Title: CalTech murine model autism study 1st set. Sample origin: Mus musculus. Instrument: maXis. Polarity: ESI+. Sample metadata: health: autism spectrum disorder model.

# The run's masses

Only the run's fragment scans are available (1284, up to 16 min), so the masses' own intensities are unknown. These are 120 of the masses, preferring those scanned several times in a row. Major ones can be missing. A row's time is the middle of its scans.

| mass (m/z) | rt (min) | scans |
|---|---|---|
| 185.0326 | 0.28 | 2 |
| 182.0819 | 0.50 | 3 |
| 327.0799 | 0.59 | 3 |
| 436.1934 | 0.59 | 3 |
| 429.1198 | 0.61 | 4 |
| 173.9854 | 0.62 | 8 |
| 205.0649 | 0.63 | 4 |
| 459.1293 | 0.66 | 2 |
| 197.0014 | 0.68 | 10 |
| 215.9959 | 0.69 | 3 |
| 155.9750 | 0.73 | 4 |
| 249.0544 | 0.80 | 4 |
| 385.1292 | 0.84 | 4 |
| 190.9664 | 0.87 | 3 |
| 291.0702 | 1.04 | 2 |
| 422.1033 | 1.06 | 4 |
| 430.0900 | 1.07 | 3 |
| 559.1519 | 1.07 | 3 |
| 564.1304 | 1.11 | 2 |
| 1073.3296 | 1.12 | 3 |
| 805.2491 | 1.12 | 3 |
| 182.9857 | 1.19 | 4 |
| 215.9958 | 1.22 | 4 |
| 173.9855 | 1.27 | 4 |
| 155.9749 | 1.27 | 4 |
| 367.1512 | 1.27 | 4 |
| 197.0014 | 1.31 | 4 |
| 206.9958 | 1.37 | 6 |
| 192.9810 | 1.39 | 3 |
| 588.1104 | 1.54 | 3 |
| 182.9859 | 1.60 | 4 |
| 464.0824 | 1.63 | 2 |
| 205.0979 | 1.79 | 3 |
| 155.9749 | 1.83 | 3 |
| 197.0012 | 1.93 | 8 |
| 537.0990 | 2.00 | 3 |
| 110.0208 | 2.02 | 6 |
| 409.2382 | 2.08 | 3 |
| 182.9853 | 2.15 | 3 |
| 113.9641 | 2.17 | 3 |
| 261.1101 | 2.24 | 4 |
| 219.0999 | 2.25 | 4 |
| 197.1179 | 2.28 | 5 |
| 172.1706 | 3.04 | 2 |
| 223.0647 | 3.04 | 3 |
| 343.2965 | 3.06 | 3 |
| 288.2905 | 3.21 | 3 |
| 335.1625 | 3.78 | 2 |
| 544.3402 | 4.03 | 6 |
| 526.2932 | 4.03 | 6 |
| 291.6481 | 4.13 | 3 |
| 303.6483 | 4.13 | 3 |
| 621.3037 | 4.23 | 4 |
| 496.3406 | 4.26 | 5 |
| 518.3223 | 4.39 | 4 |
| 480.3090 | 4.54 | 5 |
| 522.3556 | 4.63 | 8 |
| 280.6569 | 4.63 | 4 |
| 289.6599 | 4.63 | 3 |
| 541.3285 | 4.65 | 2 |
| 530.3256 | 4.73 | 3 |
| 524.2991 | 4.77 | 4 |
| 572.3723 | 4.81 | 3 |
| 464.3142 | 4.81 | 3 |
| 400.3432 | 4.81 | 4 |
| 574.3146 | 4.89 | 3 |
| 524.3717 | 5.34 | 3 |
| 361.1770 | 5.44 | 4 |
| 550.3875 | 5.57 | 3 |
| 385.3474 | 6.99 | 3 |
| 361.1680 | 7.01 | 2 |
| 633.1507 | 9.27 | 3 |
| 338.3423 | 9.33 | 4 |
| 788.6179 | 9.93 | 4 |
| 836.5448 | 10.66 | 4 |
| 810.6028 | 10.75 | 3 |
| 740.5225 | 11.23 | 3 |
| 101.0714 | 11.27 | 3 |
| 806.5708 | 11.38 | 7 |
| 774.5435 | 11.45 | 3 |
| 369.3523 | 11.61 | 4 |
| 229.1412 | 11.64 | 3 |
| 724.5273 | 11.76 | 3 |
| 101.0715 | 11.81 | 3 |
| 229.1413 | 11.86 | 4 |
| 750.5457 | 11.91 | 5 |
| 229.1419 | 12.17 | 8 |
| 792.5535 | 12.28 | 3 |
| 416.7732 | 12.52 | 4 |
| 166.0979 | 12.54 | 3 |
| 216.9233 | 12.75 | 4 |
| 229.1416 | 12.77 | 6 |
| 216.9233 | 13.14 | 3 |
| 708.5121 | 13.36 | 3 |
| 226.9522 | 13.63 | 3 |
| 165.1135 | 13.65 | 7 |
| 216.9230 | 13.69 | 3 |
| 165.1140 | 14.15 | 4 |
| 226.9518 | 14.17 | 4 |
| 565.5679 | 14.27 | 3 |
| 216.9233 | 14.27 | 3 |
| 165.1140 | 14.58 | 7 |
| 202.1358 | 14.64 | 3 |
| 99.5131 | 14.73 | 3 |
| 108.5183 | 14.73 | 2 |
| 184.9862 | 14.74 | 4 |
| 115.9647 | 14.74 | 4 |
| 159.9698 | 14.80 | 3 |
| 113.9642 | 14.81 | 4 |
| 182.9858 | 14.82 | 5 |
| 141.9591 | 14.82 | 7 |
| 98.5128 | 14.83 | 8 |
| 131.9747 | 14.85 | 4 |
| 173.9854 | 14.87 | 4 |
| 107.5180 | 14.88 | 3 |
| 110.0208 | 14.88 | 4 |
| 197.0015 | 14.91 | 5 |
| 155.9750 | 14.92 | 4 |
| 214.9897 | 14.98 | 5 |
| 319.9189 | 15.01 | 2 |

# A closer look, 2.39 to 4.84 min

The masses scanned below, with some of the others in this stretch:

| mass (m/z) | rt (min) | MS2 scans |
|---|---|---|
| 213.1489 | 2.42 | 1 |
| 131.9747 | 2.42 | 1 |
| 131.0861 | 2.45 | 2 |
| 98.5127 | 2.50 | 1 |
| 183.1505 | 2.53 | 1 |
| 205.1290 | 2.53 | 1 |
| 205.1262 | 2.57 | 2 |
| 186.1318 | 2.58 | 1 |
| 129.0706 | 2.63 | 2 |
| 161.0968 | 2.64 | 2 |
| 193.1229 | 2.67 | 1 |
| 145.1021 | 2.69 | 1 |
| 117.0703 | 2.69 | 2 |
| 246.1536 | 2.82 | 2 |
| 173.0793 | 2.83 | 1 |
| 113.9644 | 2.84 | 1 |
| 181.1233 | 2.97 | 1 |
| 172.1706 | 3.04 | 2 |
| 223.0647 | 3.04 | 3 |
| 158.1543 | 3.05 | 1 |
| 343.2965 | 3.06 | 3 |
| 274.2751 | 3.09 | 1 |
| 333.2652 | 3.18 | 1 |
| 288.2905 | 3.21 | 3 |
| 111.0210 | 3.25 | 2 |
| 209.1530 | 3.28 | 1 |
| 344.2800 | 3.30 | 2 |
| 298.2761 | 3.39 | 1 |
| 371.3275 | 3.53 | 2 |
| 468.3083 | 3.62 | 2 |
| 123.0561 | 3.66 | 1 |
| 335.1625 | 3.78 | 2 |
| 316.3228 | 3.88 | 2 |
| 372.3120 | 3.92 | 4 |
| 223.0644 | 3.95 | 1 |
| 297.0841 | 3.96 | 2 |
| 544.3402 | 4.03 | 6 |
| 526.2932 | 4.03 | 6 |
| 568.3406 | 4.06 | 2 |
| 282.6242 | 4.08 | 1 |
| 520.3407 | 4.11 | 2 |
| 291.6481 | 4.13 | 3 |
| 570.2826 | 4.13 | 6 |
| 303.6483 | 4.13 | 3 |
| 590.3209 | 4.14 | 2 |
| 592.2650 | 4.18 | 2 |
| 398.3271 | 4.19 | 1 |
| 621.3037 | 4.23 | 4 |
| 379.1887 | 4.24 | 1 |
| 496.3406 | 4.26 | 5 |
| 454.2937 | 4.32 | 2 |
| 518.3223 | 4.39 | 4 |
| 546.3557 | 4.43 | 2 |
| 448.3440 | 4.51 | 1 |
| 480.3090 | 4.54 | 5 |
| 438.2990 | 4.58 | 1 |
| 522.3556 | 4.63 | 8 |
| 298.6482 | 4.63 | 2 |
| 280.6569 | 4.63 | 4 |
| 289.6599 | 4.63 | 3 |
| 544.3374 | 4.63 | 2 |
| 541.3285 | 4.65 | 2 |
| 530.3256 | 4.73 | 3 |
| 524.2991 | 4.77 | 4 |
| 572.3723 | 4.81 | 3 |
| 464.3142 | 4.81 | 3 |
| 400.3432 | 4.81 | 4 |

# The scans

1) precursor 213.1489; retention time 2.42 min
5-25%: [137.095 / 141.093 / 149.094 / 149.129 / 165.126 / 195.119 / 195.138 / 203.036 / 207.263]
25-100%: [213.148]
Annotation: The ion is C12H21O3+.

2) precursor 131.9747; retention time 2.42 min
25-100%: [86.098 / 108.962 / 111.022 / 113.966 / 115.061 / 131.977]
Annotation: Reads as iron adduct ion (FeC2H6NO2+). This scan alone may not settle the call.

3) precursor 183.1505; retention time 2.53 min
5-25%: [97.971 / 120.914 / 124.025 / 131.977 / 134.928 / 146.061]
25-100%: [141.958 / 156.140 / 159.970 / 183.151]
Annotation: The ion is C10H19N2O+. This scan alone may not settle the call. Much of the strong signal is not assigned to this ion.

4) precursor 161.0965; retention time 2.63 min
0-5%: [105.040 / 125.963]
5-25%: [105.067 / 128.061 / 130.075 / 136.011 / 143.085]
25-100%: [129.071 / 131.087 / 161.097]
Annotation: C11H13O+; most likely C11H12O as [M+H]+. No structure assigned. This scan alone may not settle the call.
Possible structures for C11H12O [M+H]+ (probability): 1-methoxy-6-methyl-1H-indene, COC1C=Cc2ccc(C)cc21 (0.14) | 2-(2,3-dihydro-1H-inden-4-yl)oxirane, c1cc2c(c(C3CO3)c1)CCC2 (0.03) | something else (0.83)
Fragment ions: m/z 129.071 C10H9+ (CH4O lost) | m/z 143.085 C11H11+ (H2O lost) | m/z 161.097 C11H13O+ (precursor)

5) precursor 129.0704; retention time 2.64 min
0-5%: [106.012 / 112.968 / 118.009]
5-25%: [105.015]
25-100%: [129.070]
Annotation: Tentative composition C10H9+. This scan alone may not settle the call.

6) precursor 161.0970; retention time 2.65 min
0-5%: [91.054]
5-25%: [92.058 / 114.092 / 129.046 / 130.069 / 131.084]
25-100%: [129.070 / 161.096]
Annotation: The ion is C11H13O+.
Fragment ions: m/z 129.070 C10H9+ (CH4O lost) | m/z 131.084 C10H11+ (CH2O lost) | m/z 161.096 C11H13O+ (precursor)

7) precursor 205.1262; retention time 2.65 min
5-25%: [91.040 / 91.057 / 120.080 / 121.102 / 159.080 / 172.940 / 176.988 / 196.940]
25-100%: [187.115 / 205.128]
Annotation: Losses from the precursor: H2O to 187.115. No confident formula. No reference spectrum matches.

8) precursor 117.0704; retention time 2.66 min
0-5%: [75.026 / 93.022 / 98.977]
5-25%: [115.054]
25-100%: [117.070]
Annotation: The ion is C9H9+.

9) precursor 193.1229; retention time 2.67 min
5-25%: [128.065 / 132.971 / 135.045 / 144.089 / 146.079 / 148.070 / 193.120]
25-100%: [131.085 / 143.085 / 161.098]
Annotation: The ion is C12H17O2+. This scan alone may not settle the call.
Fragment ions: m/z 131.085 C10H11+ (C2H6O2 lost) | m/z 135.045 C8H7O2+ (C4H10 lost) | m/z 143.085 C11H11+ | m/z 193.120 C12H17O2+ (precursor)

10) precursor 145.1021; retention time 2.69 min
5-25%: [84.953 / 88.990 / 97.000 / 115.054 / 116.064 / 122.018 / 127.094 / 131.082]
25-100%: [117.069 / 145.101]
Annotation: Tentative composition C11H13+.

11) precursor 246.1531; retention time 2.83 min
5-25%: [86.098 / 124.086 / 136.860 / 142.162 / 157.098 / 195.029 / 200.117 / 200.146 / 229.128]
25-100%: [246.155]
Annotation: Losses from the precursor: CH2O2 to 200.146. Fragments with one fitting formula: 86.098 C5H12N+. Commonly read as 86.098 (leucine or isoleucine immonium), though other structures fit. No confident formula. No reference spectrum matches.

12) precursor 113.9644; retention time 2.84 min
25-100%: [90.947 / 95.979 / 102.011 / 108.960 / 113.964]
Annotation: Likely inorganic or metal-containing ion. This scan alone may not settle the call.

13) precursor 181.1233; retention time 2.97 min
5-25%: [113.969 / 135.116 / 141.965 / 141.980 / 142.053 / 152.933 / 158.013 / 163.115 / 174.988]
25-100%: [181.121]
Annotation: C11H17O2+; most likely C11H16O2 as [M+H]+. No structure assigned.

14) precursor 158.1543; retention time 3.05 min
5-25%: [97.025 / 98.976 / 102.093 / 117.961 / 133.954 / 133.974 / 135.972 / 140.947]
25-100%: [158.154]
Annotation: Tentative composition C9H20NO+.

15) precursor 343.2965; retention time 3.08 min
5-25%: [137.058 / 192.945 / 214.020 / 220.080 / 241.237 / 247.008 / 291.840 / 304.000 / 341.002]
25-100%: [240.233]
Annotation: Tentative composition C19H39N2O3+. Much of the strong signal is not assigned to this ion.

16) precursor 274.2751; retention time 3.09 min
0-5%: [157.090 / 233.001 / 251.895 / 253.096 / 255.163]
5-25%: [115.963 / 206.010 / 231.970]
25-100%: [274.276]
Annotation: Tentative composition C16H36NO2+.

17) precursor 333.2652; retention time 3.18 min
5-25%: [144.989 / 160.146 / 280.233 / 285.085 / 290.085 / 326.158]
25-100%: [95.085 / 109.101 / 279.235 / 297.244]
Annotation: The ion is C18H37O5+. This scan alone may not settle the call. Much of the strong signal is not assigned to this ion.

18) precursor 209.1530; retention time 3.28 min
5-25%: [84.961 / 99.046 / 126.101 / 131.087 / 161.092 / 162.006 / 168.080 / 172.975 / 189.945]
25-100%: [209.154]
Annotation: Tentative composition C13H21O2+. This scan alone may not settle the call. Much of the strong signal is not assigned to this ion.

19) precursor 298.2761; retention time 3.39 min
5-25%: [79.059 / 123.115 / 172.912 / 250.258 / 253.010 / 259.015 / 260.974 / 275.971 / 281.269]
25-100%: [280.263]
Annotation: Tentative composition C18H36NO2+.
Fragment ions: m/z 280.263 C18H34NO+ (H2O lost)

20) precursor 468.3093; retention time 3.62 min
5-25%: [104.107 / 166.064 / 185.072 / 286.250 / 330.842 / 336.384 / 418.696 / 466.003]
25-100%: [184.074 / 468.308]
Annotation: lysophosphatidylcholine; LPC 14:0; C22H46NO7P; [M+H]+.
Fragment ions: m/z 104.107 C5H14NO+ | m/z 166.064 C12H8N+ | m/z 468.308 C22H47NO7P+ (precursor)

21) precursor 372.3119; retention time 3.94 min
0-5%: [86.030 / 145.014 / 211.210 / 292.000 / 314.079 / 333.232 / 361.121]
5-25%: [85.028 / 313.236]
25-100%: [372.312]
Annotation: The ion is C21H42NO4+. Class: Fatty Acyls.
Fragment ions: m/z 85.028 C4H5O2+ | m/z 313.236 C18H33O4+ (C3H9N lost) | m/z 372.312 C21H42NO4+ (precursor)

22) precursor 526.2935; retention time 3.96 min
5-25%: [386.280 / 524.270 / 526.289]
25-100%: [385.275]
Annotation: lysophosphatidylethanolamine; LPE 22:6; C27H44NO7P; [M+H]+.
Fragment ions: m/z 385.275 C25H37O3+ | m/z 526.289 C27H45NO7P+ (precursor)

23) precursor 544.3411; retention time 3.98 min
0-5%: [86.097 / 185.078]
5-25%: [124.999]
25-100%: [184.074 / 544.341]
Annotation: C28H51NO7P+; most likely C28H50NO7P as [M+H]+. No structure assigned.
Fragment ions: m/z 124.999 C2H6O4P+ | m/z 544.341 C28H51NO7P+ (precursor)

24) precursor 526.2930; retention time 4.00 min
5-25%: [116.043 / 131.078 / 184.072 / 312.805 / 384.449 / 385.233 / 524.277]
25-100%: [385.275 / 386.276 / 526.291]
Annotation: The ion is C27H45NO7P+. Class: Glycerophospholipids.
Fragment ions: m/z 184.072 C5H15NO4P+ | m/z 385.275 C25H37O3+ | m/z 526.291 C27H45NO7P+ (precursor)

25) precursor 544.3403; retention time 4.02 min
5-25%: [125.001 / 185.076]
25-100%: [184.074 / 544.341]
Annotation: C28H51NO7P+; most likely C28H50NO7P as [M+H]+. No structure assigned. Class: Glycerophospholipids.

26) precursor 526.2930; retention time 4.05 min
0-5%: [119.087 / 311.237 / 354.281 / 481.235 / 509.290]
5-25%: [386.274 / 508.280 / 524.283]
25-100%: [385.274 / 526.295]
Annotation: lysophosphatidylethanolamine; LPE 22:6; C27H44NO7P; [M+H]+.
Fragment ions: m/z 311.237 C22H31O+ | m/z 354.281 C24H36NO+ | m/z 385.274 C25H37O3+ | m/z 481.235 C25H38O7P+ (C2H7N lost) | m/z 508.280 C27H43NO6P+ (H2O lost) | m/z 526.295 C27H45NO7P+ (precursor)

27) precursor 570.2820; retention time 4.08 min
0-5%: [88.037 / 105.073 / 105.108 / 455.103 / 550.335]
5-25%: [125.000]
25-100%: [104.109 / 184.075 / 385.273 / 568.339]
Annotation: The ion is C28H45NO9P+. This scan alone may not settle the call.

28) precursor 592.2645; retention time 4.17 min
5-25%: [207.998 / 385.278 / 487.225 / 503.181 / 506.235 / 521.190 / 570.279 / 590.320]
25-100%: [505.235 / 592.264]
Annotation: Probably LPS 22:6, C28H44NO9P, as [M+Na]+. Another ion of the same compound would help confirm this.
Fragment ions: m/z 503.181 C24H33NaO8P+ (C4H11NO lost) | m/z 521.190 C24H35NaO9P+ (C4H9N lost) | m/z 592.264 C28H44NNaO9P+ (precursor)

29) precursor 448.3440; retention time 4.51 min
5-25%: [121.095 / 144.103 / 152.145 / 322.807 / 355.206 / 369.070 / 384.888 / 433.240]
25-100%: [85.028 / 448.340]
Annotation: Tentative composition C27H46NO4+.

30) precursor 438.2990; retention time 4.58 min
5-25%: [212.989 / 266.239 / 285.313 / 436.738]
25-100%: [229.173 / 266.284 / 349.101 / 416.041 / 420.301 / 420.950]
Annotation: Tentative composition C21H45NO6P+.

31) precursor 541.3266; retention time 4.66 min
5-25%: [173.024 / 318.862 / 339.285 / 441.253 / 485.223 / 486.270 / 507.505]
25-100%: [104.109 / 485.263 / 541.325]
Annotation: Tentative composition C24H50N2O9P+. Another ion of the same compound would help confirm this.

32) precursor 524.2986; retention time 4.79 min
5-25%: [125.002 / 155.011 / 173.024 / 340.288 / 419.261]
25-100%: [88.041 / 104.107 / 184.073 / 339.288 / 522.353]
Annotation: The ion is C24H47NO9P+. Class: Glycerophospholipids.
Fragment ions: m/z 104.107 C5H14NO+ | m/z 339.288 C21H39O3+

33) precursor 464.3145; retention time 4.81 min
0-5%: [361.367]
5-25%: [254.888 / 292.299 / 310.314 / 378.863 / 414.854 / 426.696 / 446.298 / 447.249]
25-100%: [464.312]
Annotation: The ion is C23H47NO6P+. This scan alone may not settle the call.

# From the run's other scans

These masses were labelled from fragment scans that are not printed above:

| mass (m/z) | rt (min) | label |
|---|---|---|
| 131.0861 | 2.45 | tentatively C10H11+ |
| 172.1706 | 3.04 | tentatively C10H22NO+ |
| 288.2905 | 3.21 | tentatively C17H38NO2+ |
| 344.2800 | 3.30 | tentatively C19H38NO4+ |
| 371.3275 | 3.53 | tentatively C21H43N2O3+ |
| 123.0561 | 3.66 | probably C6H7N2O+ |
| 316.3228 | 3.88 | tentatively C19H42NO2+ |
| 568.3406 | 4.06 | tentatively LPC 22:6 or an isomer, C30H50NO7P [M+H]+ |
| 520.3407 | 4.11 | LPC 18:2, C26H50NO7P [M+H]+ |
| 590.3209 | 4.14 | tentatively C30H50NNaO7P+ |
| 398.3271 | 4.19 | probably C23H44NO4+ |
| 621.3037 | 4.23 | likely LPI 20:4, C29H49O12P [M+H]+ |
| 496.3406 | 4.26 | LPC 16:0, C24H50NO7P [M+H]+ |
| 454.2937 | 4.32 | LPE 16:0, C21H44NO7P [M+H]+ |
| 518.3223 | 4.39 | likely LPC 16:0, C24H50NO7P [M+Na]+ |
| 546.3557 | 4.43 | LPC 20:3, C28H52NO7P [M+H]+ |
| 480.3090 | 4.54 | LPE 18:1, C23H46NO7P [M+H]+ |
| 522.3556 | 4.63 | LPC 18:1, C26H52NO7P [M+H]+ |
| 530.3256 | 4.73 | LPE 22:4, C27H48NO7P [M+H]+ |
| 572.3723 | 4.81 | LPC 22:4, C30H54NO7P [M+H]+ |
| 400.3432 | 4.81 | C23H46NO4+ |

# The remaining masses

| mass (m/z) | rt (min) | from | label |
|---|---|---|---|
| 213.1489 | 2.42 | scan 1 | probably C12H21O3+ |
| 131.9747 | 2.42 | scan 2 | probably an iron adduct ion |
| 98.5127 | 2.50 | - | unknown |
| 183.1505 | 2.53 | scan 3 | probably C10H19N2O+ (the spectrum may be mixed) |
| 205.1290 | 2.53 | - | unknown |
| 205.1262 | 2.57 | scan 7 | unknown |
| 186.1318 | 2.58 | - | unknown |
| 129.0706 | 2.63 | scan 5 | tentatively C10H9+ |
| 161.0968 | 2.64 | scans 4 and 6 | probably C11H12O [M+H]+ |
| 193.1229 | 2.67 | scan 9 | probably C12H17O2+ |
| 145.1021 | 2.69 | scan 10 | tentatively C11H13+ |
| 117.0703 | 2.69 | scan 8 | probably C9H9+ |
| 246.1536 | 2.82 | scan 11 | unknown |
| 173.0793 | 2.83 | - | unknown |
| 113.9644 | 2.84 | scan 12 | probably an inorganic or metal-containing ion |
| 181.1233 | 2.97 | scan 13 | probably C11H16O2 [M+H]+ |
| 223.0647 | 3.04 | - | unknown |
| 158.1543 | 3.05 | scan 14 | tentatively C9H20NO+ |
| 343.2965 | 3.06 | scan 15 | tentatively C19H39N2O3+ (the spectrum may be mixed) |
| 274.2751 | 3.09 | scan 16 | tentatively C16H36NO2+ |
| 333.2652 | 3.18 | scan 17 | probably C18H37O5+ (the spectrum may be mixed) |
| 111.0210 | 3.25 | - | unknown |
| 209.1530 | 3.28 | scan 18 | tentatively C13H21O2+ (the spectrum may be mixed) |
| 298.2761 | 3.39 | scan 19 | tentatively C18H36NO2+ |
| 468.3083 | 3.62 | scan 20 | LPC 14:0, C22H46NO7P [M+H]+ |
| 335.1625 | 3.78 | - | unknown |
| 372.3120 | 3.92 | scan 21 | C21H42NO4+ |
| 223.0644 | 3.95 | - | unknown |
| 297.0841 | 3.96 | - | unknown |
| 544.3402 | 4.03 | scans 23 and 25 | probably C28H50NO7P [M+H]+ |
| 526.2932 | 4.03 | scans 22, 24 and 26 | LPE 22:6, C27H44NO7P [M+H]+ |
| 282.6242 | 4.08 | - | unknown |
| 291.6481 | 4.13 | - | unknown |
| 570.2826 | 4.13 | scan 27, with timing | probably [M+H]+ of the molecule that gives 592.2650 (likely LPS 22:6) |
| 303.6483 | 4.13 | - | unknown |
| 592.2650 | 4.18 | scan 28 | likely LPS 22:6, C28H44NO9P [M+Na]+ |
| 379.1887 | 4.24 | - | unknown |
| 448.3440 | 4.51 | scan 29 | tentatively C27H46NO4+ |
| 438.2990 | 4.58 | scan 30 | tentatively C21H45NO6P+ |
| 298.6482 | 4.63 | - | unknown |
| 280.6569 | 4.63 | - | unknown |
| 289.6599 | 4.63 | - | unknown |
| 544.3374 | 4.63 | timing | probably [M+Na]+ of the molecule that gives 522.3556 (LPC 18:1) |
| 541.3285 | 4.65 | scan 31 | tentatively C24H50N2O9P+ |
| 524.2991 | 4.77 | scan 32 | C24H47NO9P+ |
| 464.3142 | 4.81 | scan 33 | probably C23H47NO6P+ |

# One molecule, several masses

- At 4.18 min, 2 masses probably come from one molecule, likely LPS 22:6 (C28H44NO9P): 592.2650 [M+Na]+ and 570.2826 [M+H]+.
- At 4.63 min, 2 masses probably come from one molecule, LPC 18:1 (C26H52NO7P): 522.3556 [M+H]+ and 544.3374 [M+Na]+.